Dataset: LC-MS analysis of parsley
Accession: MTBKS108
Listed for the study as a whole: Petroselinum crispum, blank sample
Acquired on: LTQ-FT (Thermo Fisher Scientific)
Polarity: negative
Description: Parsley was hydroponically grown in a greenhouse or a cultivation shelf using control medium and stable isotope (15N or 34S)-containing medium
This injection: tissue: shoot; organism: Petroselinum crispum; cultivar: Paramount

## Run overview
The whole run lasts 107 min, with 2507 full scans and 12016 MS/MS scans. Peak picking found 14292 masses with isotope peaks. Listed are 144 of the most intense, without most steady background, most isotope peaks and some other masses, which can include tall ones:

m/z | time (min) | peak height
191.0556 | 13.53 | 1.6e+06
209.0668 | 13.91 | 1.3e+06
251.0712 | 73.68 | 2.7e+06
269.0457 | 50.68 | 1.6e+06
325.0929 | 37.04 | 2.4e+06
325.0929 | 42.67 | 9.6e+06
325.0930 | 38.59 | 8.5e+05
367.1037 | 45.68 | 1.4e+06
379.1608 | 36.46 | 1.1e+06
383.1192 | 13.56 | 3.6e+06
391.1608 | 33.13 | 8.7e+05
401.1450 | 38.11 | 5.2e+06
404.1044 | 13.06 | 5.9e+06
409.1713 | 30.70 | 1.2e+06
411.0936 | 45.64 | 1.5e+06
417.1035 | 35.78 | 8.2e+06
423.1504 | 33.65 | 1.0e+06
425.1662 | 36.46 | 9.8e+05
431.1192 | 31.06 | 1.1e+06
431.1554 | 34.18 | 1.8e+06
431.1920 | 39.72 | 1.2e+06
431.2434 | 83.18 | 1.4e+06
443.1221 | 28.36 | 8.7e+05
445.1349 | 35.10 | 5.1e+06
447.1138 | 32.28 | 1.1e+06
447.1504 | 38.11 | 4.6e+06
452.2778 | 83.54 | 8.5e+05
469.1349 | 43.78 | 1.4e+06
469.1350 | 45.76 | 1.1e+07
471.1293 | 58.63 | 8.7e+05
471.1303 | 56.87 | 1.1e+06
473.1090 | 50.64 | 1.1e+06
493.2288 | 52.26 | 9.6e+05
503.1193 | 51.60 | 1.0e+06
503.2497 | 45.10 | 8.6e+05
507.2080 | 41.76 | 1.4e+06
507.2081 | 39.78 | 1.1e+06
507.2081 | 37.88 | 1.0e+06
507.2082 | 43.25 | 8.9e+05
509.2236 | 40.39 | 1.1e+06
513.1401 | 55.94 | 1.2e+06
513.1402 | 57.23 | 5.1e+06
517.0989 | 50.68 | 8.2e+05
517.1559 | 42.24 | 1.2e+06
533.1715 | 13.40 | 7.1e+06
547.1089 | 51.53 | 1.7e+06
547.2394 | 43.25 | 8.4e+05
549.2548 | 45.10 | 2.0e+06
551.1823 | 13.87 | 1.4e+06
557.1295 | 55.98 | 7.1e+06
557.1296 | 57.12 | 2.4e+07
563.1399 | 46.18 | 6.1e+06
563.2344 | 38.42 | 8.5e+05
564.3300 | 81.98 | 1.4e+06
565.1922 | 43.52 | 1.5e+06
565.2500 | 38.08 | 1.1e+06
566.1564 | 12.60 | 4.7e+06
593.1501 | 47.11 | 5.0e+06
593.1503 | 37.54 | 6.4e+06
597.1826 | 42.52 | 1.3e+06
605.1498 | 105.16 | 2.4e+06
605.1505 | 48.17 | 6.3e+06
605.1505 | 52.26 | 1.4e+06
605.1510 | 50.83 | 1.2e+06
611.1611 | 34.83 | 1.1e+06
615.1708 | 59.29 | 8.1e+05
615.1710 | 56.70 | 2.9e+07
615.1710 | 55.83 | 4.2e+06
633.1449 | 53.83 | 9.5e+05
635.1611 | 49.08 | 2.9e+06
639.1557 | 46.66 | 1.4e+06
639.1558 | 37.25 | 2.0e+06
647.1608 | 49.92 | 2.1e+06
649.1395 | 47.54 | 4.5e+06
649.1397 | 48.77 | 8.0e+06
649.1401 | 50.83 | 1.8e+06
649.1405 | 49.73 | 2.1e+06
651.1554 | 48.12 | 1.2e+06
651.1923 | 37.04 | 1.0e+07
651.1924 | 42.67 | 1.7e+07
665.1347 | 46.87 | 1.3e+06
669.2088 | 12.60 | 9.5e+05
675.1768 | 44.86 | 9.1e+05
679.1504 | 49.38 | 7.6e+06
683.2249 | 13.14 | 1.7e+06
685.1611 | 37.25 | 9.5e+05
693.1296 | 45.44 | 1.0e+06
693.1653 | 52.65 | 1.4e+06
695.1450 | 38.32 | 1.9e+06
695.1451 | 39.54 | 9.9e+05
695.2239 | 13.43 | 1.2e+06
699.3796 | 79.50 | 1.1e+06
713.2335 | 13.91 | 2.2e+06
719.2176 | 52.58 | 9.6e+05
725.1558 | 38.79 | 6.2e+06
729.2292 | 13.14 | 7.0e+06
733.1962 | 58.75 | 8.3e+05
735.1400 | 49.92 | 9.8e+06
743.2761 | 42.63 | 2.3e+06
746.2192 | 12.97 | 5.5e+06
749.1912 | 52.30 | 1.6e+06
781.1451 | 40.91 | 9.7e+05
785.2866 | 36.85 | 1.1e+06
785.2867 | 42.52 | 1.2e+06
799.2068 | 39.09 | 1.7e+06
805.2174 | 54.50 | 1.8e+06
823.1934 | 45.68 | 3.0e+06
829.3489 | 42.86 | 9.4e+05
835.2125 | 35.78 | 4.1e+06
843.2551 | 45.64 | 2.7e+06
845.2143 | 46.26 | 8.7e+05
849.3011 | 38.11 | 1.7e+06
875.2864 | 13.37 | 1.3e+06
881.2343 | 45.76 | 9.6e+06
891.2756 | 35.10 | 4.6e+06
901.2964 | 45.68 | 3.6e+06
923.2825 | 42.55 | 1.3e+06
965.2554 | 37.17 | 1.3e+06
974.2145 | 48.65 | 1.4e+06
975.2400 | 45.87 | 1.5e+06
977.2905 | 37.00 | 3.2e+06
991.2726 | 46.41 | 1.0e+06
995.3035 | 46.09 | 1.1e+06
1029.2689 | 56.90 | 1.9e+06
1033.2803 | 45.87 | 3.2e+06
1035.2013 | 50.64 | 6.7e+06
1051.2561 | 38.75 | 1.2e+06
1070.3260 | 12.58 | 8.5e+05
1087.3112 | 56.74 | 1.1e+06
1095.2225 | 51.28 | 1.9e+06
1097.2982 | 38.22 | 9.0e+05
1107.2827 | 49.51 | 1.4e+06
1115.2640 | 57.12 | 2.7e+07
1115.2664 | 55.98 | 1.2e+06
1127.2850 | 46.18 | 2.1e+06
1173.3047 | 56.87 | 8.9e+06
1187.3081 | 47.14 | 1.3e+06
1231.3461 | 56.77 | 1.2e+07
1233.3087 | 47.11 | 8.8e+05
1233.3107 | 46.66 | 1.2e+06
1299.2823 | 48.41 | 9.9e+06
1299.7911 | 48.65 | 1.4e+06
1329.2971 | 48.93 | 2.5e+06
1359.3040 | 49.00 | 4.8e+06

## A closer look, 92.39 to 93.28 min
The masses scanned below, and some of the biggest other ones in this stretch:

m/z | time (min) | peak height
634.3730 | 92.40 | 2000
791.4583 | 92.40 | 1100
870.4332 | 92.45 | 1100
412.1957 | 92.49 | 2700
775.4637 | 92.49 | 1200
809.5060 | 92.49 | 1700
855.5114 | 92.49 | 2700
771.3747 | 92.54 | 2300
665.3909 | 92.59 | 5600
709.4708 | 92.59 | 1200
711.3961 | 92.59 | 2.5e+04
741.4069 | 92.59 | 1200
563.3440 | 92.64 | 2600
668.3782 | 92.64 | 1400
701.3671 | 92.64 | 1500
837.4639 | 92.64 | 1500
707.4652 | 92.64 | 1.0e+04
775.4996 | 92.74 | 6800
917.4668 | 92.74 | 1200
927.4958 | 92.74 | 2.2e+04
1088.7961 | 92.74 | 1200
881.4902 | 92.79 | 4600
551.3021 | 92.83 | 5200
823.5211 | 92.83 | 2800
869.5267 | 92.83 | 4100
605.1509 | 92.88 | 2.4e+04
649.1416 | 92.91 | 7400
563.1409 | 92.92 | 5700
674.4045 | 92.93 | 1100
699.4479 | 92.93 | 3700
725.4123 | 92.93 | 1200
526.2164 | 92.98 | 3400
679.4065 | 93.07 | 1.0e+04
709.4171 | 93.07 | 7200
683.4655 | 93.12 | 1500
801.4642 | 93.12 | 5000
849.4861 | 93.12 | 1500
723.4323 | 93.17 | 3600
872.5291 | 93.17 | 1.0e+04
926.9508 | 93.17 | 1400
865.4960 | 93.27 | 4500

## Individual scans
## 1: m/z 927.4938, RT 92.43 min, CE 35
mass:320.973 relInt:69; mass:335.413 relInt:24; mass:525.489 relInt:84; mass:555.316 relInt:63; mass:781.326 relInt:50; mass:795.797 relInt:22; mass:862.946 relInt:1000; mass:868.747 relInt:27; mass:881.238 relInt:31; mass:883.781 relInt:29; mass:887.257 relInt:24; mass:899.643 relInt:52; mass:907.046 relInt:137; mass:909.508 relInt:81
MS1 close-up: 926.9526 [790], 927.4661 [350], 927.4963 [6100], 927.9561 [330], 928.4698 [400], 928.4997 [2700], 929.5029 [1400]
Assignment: Ion formula probably C47H75O18-. A better scan would help confirm this. Some main peaks are unassigned, so the spectrum may be mixed.

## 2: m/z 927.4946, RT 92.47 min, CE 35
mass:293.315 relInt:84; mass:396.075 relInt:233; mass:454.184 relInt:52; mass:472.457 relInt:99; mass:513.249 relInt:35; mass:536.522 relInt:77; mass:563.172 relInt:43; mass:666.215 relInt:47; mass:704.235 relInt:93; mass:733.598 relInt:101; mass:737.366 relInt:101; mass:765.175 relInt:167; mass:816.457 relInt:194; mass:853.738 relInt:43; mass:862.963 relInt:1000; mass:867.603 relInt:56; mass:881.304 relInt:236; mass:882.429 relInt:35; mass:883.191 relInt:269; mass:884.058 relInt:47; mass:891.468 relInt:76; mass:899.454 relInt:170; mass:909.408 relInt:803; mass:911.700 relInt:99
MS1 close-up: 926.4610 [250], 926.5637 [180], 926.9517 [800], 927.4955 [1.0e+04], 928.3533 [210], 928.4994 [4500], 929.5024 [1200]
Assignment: Ion formula probably C47H75O18-. A better scan would help confirm this. Some main peaks are unassigned, so the spectrum may be mixed.

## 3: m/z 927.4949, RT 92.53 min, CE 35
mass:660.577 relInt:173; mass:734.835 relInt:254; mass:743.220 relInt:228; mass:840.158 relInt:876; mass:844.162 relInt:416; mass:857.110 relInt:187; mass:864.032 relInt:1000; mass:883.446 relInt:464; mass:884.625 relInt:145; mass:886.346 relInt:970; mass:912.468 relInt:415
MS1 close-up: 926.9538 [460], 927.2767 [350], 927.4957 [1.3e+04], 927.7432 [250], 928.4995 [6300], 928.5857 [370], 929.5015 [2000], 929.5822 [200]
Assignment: Ion formula probably C47H75O18-. Some main peaks are unassigned, so the spectrum may be mixed.

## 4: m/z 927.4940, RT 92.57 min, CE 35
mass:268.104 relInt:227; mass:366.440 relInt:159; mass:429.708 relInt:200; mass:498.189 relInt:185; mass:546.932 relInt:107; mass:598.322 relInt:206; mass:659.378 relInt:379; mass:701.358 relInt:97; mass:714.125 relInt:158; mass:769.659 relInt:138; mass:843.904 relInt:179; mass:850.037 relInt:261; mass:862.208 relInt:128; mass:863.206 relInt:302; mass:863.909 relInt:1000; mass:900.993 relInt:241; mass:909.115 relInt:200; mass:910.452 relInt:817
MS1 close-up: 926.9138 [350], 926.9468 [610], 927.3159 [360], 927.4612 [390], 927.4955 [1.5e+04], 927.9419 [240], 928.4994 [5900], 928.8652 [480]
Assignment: Ion formula probably C47H75O18-. A better scan would help confirm this. Some main peaks are unassigned, so the spectrum may be mixed.

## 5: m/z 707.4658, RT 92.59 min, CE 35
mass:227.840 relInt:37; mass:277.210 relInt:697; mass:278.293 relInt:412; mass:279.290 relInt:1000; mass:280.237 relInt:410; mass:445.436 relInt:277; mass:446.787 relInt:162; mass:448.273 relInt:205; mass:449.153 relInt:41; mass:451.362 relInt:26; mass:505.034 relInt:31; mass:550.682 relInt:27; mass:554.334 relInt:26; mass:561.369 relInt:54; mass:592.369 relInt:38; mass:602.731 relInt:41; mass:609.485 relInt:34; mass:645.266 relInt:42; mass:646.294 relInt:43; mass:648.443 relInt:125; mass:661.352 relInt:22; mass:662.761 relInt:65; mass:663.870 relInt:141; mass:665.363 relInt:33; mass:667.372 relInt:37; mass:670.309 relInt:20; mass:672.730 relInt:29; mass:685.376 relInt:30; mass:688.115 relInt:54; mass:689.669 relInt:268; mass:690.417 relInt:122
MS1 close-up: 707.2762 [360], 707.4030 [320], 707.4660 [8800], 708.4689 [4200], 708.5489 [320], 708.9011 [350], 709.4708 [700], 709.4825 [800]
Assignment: Ion formula probably C40H68O8P-. A better scan would help confirm this. Some main peaks are unassigned, so the spectrum may be mixed.

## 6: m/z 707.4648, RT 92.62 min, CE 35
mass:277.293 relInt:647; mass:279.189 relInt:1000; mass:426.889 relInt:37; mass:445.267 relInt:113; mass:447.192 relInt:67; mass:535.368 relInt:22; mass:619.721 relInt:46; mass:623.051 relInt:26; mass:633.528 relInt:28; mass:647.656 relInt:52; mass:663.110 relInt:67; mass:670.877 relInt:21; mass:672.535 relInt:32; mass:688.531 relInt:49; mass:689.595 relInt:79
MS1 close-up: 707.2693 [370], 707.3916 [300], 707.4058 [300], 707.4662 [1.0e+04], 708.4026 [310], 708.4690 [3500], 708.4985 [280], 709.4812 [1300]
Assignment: [M-H]- of C40H69O8P; a weak lead is CCC=CCC=CCC=CCCCCCCCC(=O)OC(COC(=O)CCCCCCCC=CCC=CCCCCC)COP(=O)(O)OC or something close to it. A better scan would help confirm this.

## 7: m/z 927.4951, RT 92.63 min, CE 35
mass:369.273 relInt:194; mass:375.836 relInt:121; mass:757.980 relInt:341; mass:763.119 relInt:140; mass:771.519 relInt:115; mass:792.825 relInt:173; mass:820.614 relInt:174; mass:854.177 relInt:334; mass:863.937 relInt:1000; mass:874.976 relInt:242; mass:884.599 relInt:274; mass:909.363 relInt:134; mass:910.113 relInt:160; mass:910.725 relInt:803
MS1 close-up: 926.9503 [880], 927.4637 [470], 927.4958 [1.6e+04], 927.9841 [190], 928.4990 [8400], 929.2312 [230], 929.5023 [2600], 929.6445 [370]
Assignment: Ion formula probably C47H75O18-. A better scan would help confirm this. Some main peaks are unassigned, so the spectrum may be mixed.

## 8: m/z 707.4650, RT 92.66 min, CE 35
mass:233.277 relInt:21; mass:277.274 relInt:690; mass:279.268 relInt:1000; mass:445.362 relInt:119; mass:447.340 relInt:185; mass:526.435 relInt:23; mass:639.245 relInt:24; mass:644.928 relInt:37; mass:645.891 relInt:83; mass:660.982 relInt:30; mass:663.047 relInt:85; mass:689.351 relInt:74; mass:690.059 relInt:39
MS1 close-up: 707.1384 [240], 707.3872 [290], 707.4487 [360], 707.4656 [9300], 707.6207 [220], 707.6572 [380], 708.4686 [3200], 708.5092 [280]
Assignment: Ion formula probably C40H68O8P-. A better scan would help confirm this.

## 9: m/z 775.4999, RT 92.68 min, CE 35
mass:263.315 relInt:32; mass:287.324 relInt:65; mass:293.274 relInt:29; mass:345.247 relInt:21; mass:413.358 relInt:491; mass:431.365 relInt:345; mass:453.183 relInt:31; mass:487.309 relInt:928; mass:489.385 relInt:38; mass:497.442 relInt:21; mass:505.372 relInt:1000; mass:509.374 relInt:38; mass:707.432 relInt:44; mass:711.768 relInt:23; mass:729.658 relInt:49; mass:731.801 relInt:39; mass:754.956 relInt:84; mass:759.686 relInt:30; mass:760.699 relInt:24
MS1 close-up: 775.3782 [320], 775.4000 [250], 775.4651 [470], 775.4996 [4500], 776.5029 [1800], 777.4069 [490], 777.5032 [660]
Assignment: Ion formula probably C44H71O11-. A better scan would help confirm this.

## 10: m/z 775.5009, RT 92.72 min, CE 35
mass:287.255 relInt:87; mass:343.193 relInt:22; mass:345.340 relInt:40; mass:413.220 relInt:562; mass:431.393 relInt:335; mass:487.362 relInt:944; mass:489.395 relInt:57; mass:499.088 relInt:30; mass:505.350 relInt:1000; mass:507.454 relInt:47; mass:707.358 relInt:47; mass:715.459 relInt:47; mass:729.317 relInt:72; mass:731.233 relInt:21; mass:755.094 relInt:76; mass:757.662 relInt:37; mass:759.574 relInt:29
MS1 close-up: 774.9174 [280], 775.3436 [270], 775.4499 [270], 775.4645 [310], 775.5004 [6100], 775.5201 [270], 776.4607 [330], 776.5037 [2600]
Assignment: Ion formula probably C44H71O11-. A better scan would help confirm this.

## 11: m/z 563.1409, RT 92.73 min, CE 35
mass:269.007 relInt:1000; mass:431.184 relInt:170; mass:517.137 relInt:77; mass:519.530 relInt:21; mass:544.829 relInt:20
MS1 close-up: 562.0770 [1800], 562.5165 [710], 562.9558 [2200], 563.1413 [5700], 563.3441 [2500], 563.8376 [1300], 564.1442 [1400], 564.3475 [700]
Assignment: Ion formula probably C26H27O14-. A better scan would help confirm this. The spectrum may be mixed.

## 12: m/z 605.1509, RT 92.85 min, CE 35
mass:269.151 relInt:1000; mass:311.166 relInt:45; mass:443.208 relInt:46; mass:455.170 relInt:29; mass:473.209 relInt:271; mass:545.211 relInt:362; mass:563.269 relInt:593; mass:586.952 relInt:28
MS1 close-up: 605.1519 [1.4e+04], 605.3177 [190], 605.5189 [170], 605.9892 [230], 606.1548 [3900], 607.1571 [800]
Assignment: Ion formula probably C28H29O15-. A better scan would help confirm this. Some main peaks are unassigned, so the spectrum may be mixed.

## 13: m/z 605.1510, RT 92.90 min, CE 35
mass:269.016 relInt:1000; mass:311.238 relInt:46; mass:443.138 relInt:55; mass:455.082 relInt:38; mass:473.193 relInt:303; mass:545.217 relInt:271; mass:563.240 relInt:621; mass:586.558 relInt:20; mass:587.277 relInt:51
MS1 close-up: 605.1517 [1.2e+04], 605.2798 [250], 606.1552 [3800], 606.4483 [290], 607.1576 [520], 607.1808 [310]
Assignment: Ion formula probably C28H29O15-. Some main peaks are unassigned, so the spectrum may be mixed.

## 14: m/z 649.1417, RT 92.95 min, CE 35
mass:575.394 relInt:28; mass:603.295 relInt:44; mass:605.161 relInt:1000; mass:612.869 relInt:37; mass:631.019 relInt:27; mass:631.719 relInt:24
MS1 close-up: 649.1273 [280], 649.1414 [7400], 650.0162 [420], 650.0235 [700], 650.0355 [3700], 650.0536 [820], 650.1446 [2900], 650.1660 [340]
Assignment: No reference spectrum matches. Ranked ion formulas (unconfirmed): C21H35N2O17P2- 0.20.

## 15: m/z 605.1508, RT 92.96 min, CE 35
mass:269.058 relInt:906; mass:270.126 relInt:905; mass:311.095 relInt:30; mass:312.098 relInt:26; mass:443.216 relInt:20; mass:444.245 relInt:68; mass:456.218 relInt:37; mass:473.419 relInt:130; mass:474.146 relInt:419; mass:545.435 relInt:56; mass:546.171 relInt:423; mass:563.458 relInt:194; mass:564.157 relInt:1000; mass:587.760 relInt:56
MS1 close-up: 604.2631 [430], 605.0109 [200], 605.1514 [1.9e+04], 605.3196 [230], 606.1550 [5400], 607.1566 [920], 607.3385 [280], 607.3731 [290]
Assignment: Ion formula probably C28H29O15-. A better scan would help confirm this. Some main peaks are unassigned, so the spectrum may be mixed.

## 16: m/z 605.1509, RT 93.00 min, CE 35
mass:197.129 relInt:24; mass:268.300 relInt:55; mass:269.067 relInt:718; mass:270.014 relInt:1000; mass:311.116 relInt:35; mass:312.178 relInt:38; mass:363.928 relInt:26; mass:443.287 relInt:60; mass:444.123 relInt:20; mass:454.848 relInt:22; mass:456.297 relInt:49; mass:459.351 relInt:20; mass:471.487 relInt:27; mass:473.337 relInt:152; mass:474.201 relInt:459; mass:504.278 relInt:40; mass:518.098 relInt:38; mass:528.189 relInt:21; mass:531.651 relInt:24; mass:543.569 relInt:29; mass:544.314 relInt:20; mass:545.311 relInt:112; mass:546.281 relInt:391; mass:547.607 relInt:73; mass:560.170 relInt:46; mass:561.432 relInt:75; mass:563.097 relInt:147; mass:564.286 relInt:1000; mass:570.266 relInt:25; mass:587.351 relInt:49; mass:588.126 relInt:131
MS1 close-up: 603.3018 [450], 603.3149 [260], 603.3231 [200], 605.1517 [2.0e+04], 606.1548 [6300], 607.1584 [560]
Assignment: Ion formula probably C28H29O15-. Some main peaks are unassigned, so the spectrum may be mixed.

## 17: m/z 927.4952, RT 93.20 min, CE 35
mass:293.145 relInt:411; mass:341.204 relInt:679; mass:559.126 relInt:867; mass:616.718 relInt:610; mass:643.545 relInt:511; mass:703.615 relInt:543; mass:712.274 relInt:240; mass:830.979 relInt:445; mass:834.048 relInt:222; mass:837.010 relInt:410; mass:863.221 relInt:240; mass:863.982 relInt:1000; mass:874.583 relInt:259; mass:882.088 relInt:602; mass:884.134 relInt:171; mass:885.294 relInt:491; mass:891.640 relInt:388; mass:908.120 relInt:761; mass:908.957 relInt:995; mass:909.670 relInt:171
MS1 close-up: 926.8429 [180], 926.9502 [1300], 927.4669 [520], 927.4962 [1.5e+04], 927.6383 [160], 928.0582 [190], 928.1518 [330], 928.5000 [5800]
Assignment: Ion formula probably C47H75O18-. A better scan would help confirm this. Some main peaks are unassigned, so the spectrum may be mixed.

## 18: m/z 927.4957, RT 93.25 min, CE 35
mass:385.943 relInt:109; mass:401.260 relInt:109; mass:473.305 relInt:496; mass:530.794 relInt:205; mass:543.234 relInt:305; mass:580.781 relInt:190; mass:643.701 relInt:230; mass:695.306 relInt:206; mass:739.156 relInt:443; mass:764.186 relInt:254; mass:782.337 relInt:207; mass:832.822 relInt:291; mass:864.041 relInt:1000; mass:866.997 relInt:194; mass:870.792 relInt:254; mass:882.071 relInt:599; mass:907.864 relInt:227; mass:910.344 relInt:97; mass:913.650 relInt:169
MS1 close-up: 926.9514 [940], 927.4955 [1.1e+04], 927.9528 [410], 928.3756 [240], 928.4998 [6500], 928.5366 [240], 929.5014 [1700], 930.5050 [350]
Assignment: Ion formula probably C47H75O18-. A better scan would help confirm this. Some main peaks are unassigned, so the spectrum may be mixed.

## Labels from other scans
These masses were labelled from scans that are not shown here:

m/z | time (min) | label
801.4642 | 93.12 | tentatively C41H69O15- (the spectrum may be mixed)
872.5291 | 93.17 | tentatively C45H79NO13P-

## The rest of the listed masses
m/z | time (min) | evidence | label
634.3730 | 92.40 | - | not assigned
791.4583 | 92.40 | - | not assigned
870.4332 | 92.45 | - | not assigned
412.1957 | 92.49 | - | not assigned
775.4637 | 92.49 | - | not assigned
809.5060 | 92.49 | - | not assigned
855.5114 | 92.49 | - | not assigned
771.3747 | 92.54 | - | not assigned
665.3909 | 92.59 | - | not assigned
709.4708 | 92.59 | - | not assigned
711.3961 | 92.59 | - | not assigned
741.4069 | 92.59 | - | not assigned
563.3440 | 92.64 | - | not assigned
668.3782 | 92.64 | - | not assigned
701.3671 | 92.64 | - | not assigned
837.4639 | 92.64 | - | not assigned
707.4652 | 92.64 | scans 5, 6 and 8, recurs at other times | tentatively CCC=CCC=CCC=CCCCCCCCC(=O)OC(COC(=O)CCCCCCCC=CCC=CCCCCC)COP(=O)(O)OC or an isomer, C40H69O8P [M-H]- (perhaps background, or a peak's tail)
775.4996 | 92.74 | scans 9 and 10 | tentatively C44H71O11-
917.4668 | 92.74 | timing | probably [M+Cl]- of the molecule that gives 927.4958 (tentatively C46H74O16)
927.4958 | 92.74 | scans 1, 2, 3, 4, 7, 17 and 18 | tentatively C47H75O18- (the spectrum may be mixed), which with 881.4902 and 917.4668 fits [M+HCOO]- of C46H74O16
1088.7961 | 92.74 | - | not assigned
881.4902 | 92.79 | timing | probably [M-H]- of the molecule that gives 927.4958 (tentatively C46H74O16)
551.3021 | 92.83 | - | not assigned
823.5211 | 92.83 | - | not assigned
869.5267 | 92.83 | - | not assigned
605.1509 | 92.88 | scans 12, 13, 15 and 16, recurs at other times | tentatively C28H29O15- (the spectrum may be mixed) (perhaps background, or a peak's tail)
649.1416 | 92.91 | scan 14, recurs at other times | not assigned (perhaps background, or a peak's tail)
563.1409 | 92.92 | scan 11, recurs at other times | tentatively C26H27O14- (the spectrum may be mixed) (perhaps background, or a peak's tail)
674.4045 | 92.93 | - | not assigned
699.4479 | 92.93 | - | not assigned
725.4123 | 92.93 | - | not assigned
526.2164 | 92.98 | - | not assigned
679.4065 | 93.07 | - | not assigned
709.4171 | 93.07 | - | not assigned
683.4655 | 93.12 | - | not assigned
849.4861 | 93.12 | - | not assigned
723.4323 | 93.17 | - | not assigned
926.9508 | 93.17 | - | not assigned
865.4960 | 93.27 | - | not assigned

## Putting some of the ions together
- At 92.74 min, 3 masses probably come from one molecule, C46H74O16: 927.4958 [M+HCOO]-, 881.4902 [M-H]- and 917.4668 [M+Cl]-.